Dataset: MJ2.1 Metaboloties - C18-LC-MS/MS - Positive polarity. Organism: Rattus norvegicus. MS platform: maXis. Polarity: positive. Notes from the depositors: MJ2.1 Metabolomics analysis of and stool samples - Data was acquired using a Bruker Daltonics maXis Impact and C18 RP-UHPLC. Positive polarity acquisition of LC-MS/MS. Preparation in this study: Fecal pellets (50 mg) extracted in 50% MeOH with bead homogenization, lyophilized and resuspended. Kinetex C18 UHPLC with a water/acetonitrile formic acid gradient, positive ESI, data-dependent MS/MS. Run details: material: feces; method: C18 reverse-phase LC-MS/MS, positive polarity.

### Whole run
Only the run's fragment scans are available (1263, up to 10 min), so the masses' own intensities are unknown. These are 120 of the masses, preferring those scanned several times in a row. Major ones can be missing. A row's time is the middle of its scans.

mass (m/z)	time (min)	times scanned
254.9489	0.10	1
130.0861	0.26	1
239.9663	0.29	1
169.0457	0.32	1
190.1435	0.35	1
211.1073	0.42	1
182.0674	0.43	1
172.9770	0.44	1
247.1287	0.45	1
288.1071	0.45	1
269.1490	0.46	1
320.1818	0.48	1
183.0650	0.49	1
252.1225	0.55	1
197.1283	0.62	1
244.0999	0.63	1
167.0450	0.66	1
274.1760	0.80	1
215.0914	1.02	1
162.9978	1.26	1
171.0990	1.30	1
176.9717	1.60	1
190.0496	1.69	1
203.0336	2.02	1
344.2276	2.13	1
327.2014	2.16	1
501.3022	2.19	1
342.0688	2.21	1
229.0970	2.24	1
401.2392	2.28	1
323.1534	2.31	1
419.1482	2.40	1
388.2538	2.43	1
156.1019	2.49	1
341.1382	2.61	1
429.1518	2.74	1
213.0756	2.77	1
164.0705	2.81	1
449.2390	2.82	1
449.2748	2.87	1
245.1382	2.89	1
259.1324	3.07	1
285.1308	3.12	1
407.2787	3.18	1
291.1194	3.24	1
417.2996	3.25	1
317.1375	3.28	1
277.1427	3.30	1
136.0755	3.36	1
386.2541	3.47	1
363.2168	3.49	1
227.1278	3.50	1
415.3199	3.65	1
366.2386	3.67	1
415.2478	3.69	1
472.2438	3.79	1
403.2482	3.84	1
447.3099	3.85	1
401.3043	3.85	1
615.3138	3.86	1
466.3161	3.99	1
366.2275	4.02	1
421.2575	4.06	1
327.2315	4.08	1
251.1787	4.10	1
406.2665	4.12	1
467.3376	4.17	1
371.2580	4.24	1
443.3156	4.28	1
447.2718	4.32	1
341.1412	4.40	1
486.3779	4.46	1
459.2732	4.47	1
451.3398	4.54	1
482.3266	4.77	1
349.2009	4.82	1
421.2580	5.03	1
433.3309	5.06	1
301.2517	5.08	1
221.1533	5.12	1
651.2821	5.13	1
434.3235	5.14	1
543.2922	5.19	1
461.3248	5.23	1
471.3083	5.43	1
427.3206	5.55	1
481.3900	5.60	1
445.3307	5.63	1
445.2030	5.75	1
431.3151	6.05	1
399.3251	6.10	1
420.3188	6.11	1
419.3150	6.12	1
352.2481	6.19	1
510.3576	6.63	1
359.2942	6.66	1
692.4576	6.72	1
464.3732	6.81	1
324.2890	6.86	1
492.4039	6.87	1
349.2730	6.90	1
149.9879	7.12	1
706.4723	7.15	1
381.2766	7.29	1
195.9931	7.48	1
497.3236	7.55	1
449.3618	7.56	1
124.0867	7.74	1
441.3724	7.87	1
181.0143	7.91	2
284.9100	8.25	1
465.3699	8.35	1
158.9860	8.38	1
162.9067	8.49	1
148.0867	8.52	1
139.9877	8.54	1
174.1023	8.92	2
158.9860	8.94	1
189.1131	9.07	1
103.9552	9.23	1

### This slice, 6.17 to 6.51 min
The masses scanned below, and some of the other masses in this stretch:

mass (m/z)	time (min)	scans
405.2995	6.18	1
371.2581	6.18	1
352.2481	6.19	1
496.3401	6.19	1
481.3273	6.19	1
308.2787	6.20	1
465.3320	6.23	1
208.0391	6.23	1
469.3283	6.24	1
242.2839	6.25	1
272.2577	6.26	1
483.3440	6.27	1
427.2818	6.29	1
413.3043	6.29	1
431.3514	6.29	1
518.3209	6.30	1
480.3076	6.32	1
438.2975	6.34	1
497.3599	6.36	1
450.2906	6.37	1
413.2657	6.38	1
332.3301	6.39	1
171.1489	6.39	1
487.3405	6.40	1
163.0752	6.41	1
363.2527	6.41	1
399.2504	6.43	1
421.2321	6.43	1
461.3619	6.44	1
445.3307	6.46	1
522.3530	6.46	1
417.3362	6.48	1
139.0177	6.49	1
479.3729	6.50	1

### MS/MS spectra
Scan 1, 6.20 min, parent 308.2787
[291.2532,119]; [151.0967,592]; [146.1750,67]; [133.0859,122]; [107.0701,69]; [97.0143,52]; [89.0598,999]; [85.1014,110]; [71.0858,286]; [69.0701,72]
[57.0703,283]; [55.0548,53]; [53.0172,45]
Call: C16H38NO4+; most likely C16H34O4 as [M+NH4]+. No structure assigned. Likely class: Organooxygen compounds.
Annotated peaks:
55.0548 C4H7+
57.0703 C4H9+
69.0701 C5H9+
71.0858 C5H11+
85.1014 C6H13+
107.0701 C4H11O3+
151.0967 C6H15O4+
291.2532 C16H35O4+
Chance of each structure for C16H34O4 [M+NH4]+:
2-[2-(2-decoxyethoxy)ethoxy]ethanol, CCCCCCCCCCOCCOCCOCCO 0.49
2-[2-[2-(8-methylnonoxy)ethoxy]ethoxy]ethanol, CC(C)CCCCCCCOCCOCCOCCO 0.14
2-[2-[2-(3-methylnonoxy)ethoxy]ethoxy]ethanol, CCCCCCC(C)CCOCCOCCOCCO 0.06
2-[2-[2-(7-methylnonoxy)ethoxy]ethoxy]ethanol, CCC(C)CCCCCCOCCOCCOCCO 0.04
other 0.27

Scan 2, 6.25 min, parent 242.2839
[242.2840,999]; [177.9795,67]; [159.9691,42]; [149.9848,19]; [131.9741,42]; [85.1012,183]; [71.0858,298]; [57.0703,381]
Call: The ion is C16H36N+. Likely class: Organonitrogen compounds.
Annotated peaks:
57.0703 C4H9+
71.0858 C5H11+
85.1012 C6H13+
242.2840 C16H36N+ (precursor)

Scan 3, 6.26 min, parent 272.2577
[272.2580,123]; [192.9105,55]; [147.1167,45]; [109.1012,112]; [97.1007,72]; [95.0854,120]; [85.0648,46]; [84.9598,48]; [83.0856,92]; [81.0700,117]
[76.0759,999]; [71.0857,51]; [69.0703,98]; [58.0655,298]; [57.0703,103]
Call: C16H34NO2+; most likely C16H33NO2 as [M+H]+. No structure assigned.
Annotated peaks:
57.0703 C4H9+
58.0655 C3H8N+
69.0703 C5H9+
71.0857 C5H11+
76.0759 C3H10NO+
81.0700 C6H9+
83.0856 C6H11+
85.0648 C5H9O+
95.0854 C7H11+
97.1007 C7H13+
109.1012 C8H13+
147.1167 C11H15+
272.2580 C16H34NO2+ (precursor)
Chance of each structure for C16H33NO2 [M+H]+:
N-(2-hydroxypropyl)tridecanamide, CCCCCCCCCCCCC(=O)NCC(C)O 0.52
N-(3-hydroxypropyl)tridecanamide, CCCCCCCCCCCCC(=O)NCCCO 0.06
other 0.42

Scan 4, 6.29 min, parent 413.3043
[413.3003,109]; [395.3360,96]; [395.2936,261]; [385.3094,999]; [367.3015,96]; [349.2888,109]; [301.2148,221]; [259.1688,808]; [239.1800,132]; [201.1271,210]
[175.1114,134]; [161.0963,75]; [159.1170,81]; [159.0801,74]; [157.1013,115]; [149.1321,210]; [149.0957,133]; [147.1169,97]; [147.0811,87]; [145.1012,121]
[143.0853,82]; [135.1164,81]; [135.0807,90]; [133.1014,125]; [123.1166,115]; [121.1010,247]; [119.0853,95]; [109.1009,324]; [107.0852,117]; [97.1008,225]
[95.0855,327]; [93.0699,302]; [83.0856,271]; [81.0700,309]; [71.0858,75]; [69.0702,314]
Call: The ion is C27H41O3+.
Annotated peaks:
69.0702 C5H9+
71.0858 C5H11+
81.0700 C6H9+
83.0856 C6H11+
93.0699 C7H9+
95.0855 C7H11+
97.1008 C7H13+
107.0852 C8H11+
109.1009 C8H13+
119.0853 C9H11+
121.1010 C9H13+
123.1166 C9H15+
133.1014 C10H13+
135.0807 C9H11O+
135.1164 C10H15+
143.0853 C11H11+
145.1012 C11H13+
147.0811 C10H11O+
147.1169 C11H15+
149.0957 C10H13O+
149.1321 C11H17+
157.1013 C12H13+
159.0801 C11H11O+
159.1170 C12H15+
161.0963 C11H13O+
175.1114 C12H15O+
201.1271 C14H17O+
239.1800 C18H23+
259.1688 C17H23O2+
301.2148 C20H29O2+
349.2888 C26H37+
385.3094 C26H41O2+
395.2936 C27H39O2+
413.3003 C27H41O3+ (precursor)

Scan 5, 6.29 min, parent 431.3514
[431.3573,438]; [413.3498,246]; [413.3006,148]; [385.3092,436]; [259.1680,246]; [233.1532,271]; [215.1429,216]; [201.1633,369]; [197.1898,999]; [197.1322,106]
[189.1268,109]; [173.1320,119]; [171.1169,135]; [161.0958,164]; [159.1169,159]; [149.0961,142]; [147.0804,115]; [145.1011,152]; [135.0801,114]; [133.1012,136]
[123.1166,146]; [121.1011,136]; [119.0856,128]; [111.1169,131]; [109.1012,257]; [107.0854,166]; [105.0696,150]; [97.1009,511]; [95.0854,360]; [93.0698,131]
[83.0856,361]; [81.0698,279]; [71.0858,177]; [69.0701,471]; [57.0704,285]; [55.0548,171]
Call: Ion formula probably C28H47O3+.
Annotated peaks:
55.0548 C4H7+
57.0704 C4H9+
69.0701 C5H9+
71.0858 C5H11+
81.0698 C6H9+
83.0856 C6H11+
93.0698 C7H9+
95.0854 C7H11+
97.1009 C7H13+
105.0696 C8H9+
107.0854 C8H11+
109.1012 C8H13+
111.1169 C8H15+
119.0856 C9H11+
121.1011 C9H13+
123.1166 C9H15+
133.1012 C10H13+
135.0801 C9H11O+
145.1011 C11H13+
147.0804 C10H11O+
149.0961 C10H13O+
159.1169 C12H15+
161.0958 C11H13O+
171.1169 C13H15+
173.1320 C13H17+
189.1268 C13H17O+
197.1322 C15H17+
197.1898 C13H25O+
201.1633 C15H21+
215.1429 C15H19O+
233.1532 C15H21O2+
259.1680 C17H23O2+
385.3092 C26H41O2+

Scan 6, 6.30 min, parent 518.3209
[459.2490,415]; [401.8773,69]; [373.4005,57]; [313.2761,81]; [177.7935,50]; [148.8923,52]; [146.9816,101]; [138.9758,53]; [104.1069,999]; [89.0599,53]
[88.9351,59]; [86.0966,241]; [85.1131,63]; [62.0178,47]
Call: LPC 16:0, C24H50NO7P, [M+Na]+ (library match). The spectrum gives chain length, not branching or attachment site. Compound class: lysophosphatidylcholine.
Annotated peaks:
86.0966 C5H12N+
104.1069 C5H14NO+
146.9816 C2H5NaO4P+
459.2490 C21H41NaO7P+

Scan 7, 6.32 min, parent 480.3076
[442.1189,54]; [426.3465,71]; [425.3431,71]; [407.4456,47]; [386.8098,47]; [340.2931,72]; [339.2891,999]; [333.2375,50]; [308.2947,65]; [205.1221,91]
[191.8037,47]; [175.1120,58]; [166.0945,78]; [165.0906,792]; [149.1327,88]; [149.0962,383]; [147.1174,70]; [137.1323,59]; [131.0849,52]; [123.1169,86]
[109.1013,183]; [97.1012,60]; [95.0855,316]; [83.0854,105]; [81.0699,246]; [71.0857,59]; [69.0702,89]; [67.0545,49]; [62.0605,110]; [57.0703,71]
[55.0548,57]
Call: LPE 18:1, C23H46NO7P, [M+H]+; lysophosphatidylethanolamine by its class-specific fragments.
Annotated peaks:
55.0548 C4H7+
57.0703 C4H9+
62.0605 C2H8NO+
67.0545 C5H7+
69.0702 C5H9+
71.0857 C5H11+
81.0699 C6H9+
83.0854 C6H11+
95.0855 C7H11+
97.1012 C7H13+
109.1013 C8H13+
123.1169 C9H15+
131.0849 C10H11+
137.1323 C10H17+
147.1174 C11H15+
149.0962 C10H13O+
149.1327 C11H17+
165.0906 C10H13O2+
175.1120 C12H15O+
205.1221 C13H17O2+
308.2947 C20H38NO+
339.2891 C21H39O3+

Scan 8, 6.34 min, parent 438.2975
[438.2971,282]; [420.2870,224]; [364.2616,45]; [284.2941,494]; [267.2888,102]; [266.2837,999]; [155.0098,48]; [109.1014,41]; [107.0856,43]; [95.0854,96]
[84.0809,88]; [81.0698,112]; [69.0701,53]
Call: Tentative: LPE O-16:1 (C21H44NO6P, [M+H]+).
Annotated peaks:
81.0698 C6H9+
84.0809 C5H10N+
95.0854 C7H11+
155.0098 C3H8O5P+
266.2837 C18H36N+
284.2941 C18H38NO+
364.2616 C18H39NO4P+
420.2870 C21H43NO5P+
438.2971 C21H45NO6P+ (precursor)

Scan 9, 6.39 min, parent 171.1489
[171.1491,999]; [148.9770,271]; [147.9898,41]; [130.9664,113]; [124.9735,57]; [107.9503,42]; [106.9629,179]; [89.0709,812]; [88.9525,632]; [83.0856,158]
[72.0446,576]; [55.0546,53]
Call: The ion is C9H19N2O+.
Annotated peaks:
55.0546 C4H7+
72.0446 C3H6NO+
83.0856 C6H11+
89.0709 C3H9N2O+
171.1491 C9H19N2O+ (precursor)
Chance of each structure for C9H18N2O [M+H]+:
3-Cyclohexyl-1,1-dimethylurea, CN(C)C(=O)NC1CCCCC1 0.37
other 0.63

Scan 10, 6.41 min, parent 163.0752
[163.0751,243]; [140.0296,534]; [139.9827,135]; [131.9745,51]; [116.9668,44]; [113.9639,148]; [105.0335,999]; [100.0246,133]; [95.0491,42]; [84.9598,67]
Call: The ion is C10H11O2+.
Annotated peaks:
95.0491 C6H7O+
105.0335 C7H5O+
163.0751 C10H11O2+ (precursor)
Chance of each structure:
3-hydroxypropyl benzoate, O=C(OCCCO)c1ccccc1 as [M+H-H2O]+ 0.05
Benzoylacetone, CC(=O)CC(=O)c1ccccc1 as [M+H]+ 0.05
Allyl benzoate, C=CCOC(=O)c1ccccc1 as [M+H]+ 0.04
other 0.86

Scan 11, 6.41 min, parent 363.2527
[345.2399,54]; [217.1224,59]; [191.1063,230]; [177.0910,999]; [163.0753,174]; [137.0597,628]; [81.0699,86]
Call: The ion is C22H35O4+.
Annotated peaks:
81.0699 C6H9+
137.0597 C8H9O2+
163.0753 C10H11O2+
177.0910 C11H13O2+
191.1063 C12H15O2+
217.1224 C14H17O2+

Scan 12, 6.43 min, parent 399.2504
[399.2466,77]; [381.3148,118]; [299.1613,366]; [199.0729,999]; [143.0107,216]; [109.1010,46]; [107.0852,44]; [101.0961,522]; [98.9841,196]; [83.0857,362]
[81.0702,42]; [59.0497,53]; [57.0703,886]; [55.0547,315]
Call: Tri(butoxyethyl)phosphate, CCCCOCCOP(=O)(OCCOCCCC)OCCOCCCC; C18H39O7P, [M+H]+. No standard was run. Likely class: Organic phosphoric acids and derivatives.
Annotated peaks:
55.0547 C4H7+
57.0703 C4H9+ (*CCCC)
59.0497 C3H7O+
81.0702 C6H9+
83.0857 C6H11+
98.9841 H4O4P+
101.0961 C6H13O+ (*CCOCCCC)
107.0852 C8H11+
109.1010 C8H13+
143.0107 C2H8O5P+
199.0729 C6H16O5P+
299.1613 C12H28O6P+ (*OP(=O)(OCCOCCCC)OCCOCCCC)
399.2466 C18H40O7P+ (precursor)
Chance of each structure for C18H39O7P [M+H]+:
Tri(butoxyethyl)phosphate, CCCCOCCOP(=O)(OCCOCCCC)OCCOCCCC 0.96
other 0.04

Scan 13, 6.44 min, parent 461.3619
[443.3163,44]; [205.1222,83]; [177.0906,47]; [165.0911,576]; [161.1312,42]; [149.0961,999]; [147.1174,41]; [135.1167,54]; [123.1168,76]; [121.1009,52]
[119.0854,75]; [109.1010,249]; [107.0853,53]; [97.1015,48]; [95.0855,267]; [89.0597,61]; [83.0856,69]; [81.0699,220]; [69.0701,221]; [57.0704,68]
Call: Ion formula probably C29H49O4+.
Annotated peaks:
57.0704 C4H9+
69.0701 C5H9+
81.0699 C6H9+
83.0856 C6H11+
95.0855 C7H11+
97.1015 C7H13+
107.0853 C8H11+
109.1010 C8H13+
119.0854 C9H11+
121.1009 C9H13+
123.1168 C9H15+
135.1167 C10H15+
147.1174 C11H15+
149.0961 C10H13O+
165.0911 C10H13O2+
177.0906 C11H13O2+
205.1222 C13H17O2+

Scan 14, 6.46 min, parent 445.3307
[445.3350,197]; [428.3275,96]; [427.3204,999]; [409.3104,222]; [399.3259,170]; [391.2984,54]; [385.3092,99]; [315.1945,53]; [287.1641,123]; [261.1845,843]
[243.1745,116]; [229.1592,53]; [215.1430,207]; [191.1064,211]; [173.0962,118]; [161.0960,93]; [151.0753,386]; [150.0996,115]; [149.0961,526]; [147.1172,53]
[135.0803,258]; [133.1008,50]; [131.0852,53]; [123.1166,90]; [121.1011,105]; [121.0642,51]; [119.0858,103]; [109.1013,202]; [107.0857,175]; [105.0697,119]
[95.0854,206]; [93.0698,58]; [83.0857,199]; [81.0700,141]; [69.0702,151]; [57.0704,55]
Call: The ion is C28H45O4+.
Annotated peaks:
57.0704 C4H9+
69.0702 C5H9+
81.0700 C6H9+
83.0857 C6H11+
93.0698 C7H9+
95.0854 C7H11+
105.0697 C8H9+
107.0857 C8H11+
109.1013 C8H13+
119.0858 C9H11+
121.0642 C8H9O+
121.1011 C9H13+
123.1166 C9H15+
131.0852 C10H11+
133.1008 C10H13+
135.0803 C9H11O+
147.1172 C11H15+
149.0961 C10H13O+
151.0753 C9H11O2+
161.0960 C11H13O+
173.0962 C12H13O+
191.1064 C12H15O2+
215.1430 C15H19O+
229.1592 C16H21O+
243.1745 C17H23O+
261.1845 C17H25O2+
287.1641 C18H23O3+
315.1945 C20H27O3+
385.3092 C26H41O2+
391.2984 C28H39O+
399.3259 C27H43O2+
409.3104 C28H41O2+
427.3204 C28H43O3+
445.3350 C28H45O4+ (precursor)

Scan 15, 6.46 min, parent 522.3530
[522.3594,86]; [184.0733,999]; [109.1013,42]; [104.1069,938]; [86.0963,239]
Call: Fragments are those of a lysophosphatidylcholine. Mass fits LPC 18:1, C26H52NO7P, as [M+H]+. Double-bond position and branching are not determined.
Annotated peaks:
86.0963 C5H12N+
104.1069 C5H14NO+
109.1013 C8H13+
184.0733 C5H15NO4P+
522.3594 C26H53NO7P+ (precursor)

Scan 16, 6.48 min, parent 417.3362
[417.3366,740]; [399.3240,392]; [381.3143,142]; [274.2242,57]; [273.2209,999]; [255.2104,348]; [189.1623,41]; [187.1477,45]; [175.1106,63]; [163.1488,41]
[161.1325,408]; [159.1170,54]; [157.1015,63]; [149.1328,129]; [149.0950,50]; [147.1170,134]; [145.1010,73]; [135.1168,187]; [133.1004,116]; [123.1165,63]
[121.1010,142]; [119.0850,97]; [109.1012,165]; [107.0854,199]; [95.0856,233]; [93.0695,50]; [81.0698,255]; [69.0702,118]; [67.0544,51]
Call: [M+H]+ of C27H44O3. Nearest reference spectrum Tigogenin, CC1CCC2(OC1)OC1CC3C4CCC5CC(O)CCC5(C)C4CCC3(C)C1C2C; the fit is partial, so an isomer is as likely.
Annotated peaks:
67.0544 C5H7+
69.0702 C5H9+
81.0698 C6H9+
93.0695 C7H9+
95.0856 C7H11+
107.0854 C8H11+
109.1012 C8H13+
119.0850 C9H11+
121.1010 C9H13+
123.1165 C9H15+
133.1004 C10H13+
135.1168 C10H15+
145.1010 C11H13+
147.1170 C11H15+
149.1328 C11H17+
159.1170 C12H15+
161.1325 C12H17+
187.1477 C14H19+
255.2104 C19H27+
273.2209 C19H29O+
417.3366 C27H45O3+ (precursor)

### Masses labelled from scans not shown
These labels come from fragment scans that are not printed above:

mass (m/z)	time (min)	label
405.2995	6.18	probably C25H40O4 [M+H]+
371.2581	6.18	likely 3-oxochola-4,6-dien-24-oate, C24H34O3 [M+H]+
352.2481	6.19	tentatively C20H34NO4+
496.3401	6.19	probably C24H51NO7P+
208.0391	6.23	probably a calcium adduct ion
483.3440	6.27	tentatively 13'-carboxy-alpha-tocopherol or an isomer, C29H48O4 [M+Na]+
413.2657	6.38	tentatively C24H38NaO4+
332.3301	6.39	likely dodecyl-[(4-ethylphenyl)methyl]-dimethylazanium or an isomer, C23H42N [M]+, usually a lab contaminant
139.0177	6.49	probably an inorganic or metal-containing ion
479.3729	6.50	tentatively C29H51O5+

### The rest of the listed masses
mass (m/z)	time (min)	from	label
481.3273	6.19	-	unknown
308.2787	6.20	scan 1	probably C16H34O4 [M+NH4]+
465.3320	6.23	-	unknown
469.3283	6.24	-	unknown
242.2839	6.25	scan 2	C16H36N+
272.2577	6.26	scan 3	probably C16H33NO2 [M+H]+
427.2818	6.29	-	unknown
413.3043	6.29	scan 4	C27H41O3+
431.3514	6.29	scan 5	tentatively C28H47O3+
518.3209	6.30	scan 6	putatively LPC 16:0, C24H50NO7P [M+Na]+
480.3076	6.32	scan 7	LPE 18:1, C23H46NO7P [M+H]+
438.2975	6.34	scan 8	tentatively LPE O-16:1 or an isomer, C21H44NO6P [M+H]+
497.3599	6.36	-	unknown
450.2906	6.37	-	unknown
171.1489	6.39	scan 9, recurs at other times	C9H19N2O+ (perhaps background, or a peak's tail)
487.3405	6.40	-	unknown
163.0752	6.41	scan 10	C10H11O2+
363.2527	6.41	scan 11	C22H35O4+
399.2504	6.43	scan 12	Tri(butoxyethyl)phosphate, C18H39O7P [M+H]+, usually a lab contaminant
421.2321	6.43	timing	probably [M+Na]+ of the molecule that gives 399.2504 (Tri(butoxyethyl)phosphate), usually a lab contaminant
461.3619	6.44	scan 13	tentatively C29H49O4+
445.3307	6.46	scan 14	C28H45O4+
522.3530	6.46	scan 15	LPC 18:1, C26H52NO7P [M+H]+
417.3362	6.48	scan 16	tentatively Tigogenin or an isomer, C27H44O3 [M+H]+

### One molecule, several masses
- At 6.43 min, 2 masses probably come from one molecule, Tri(butoxyethyl)phosphate (C18H39O7P), usually a lab contaminant: 399.2504 [M+H]+ and 421.2321 [M+Na]+.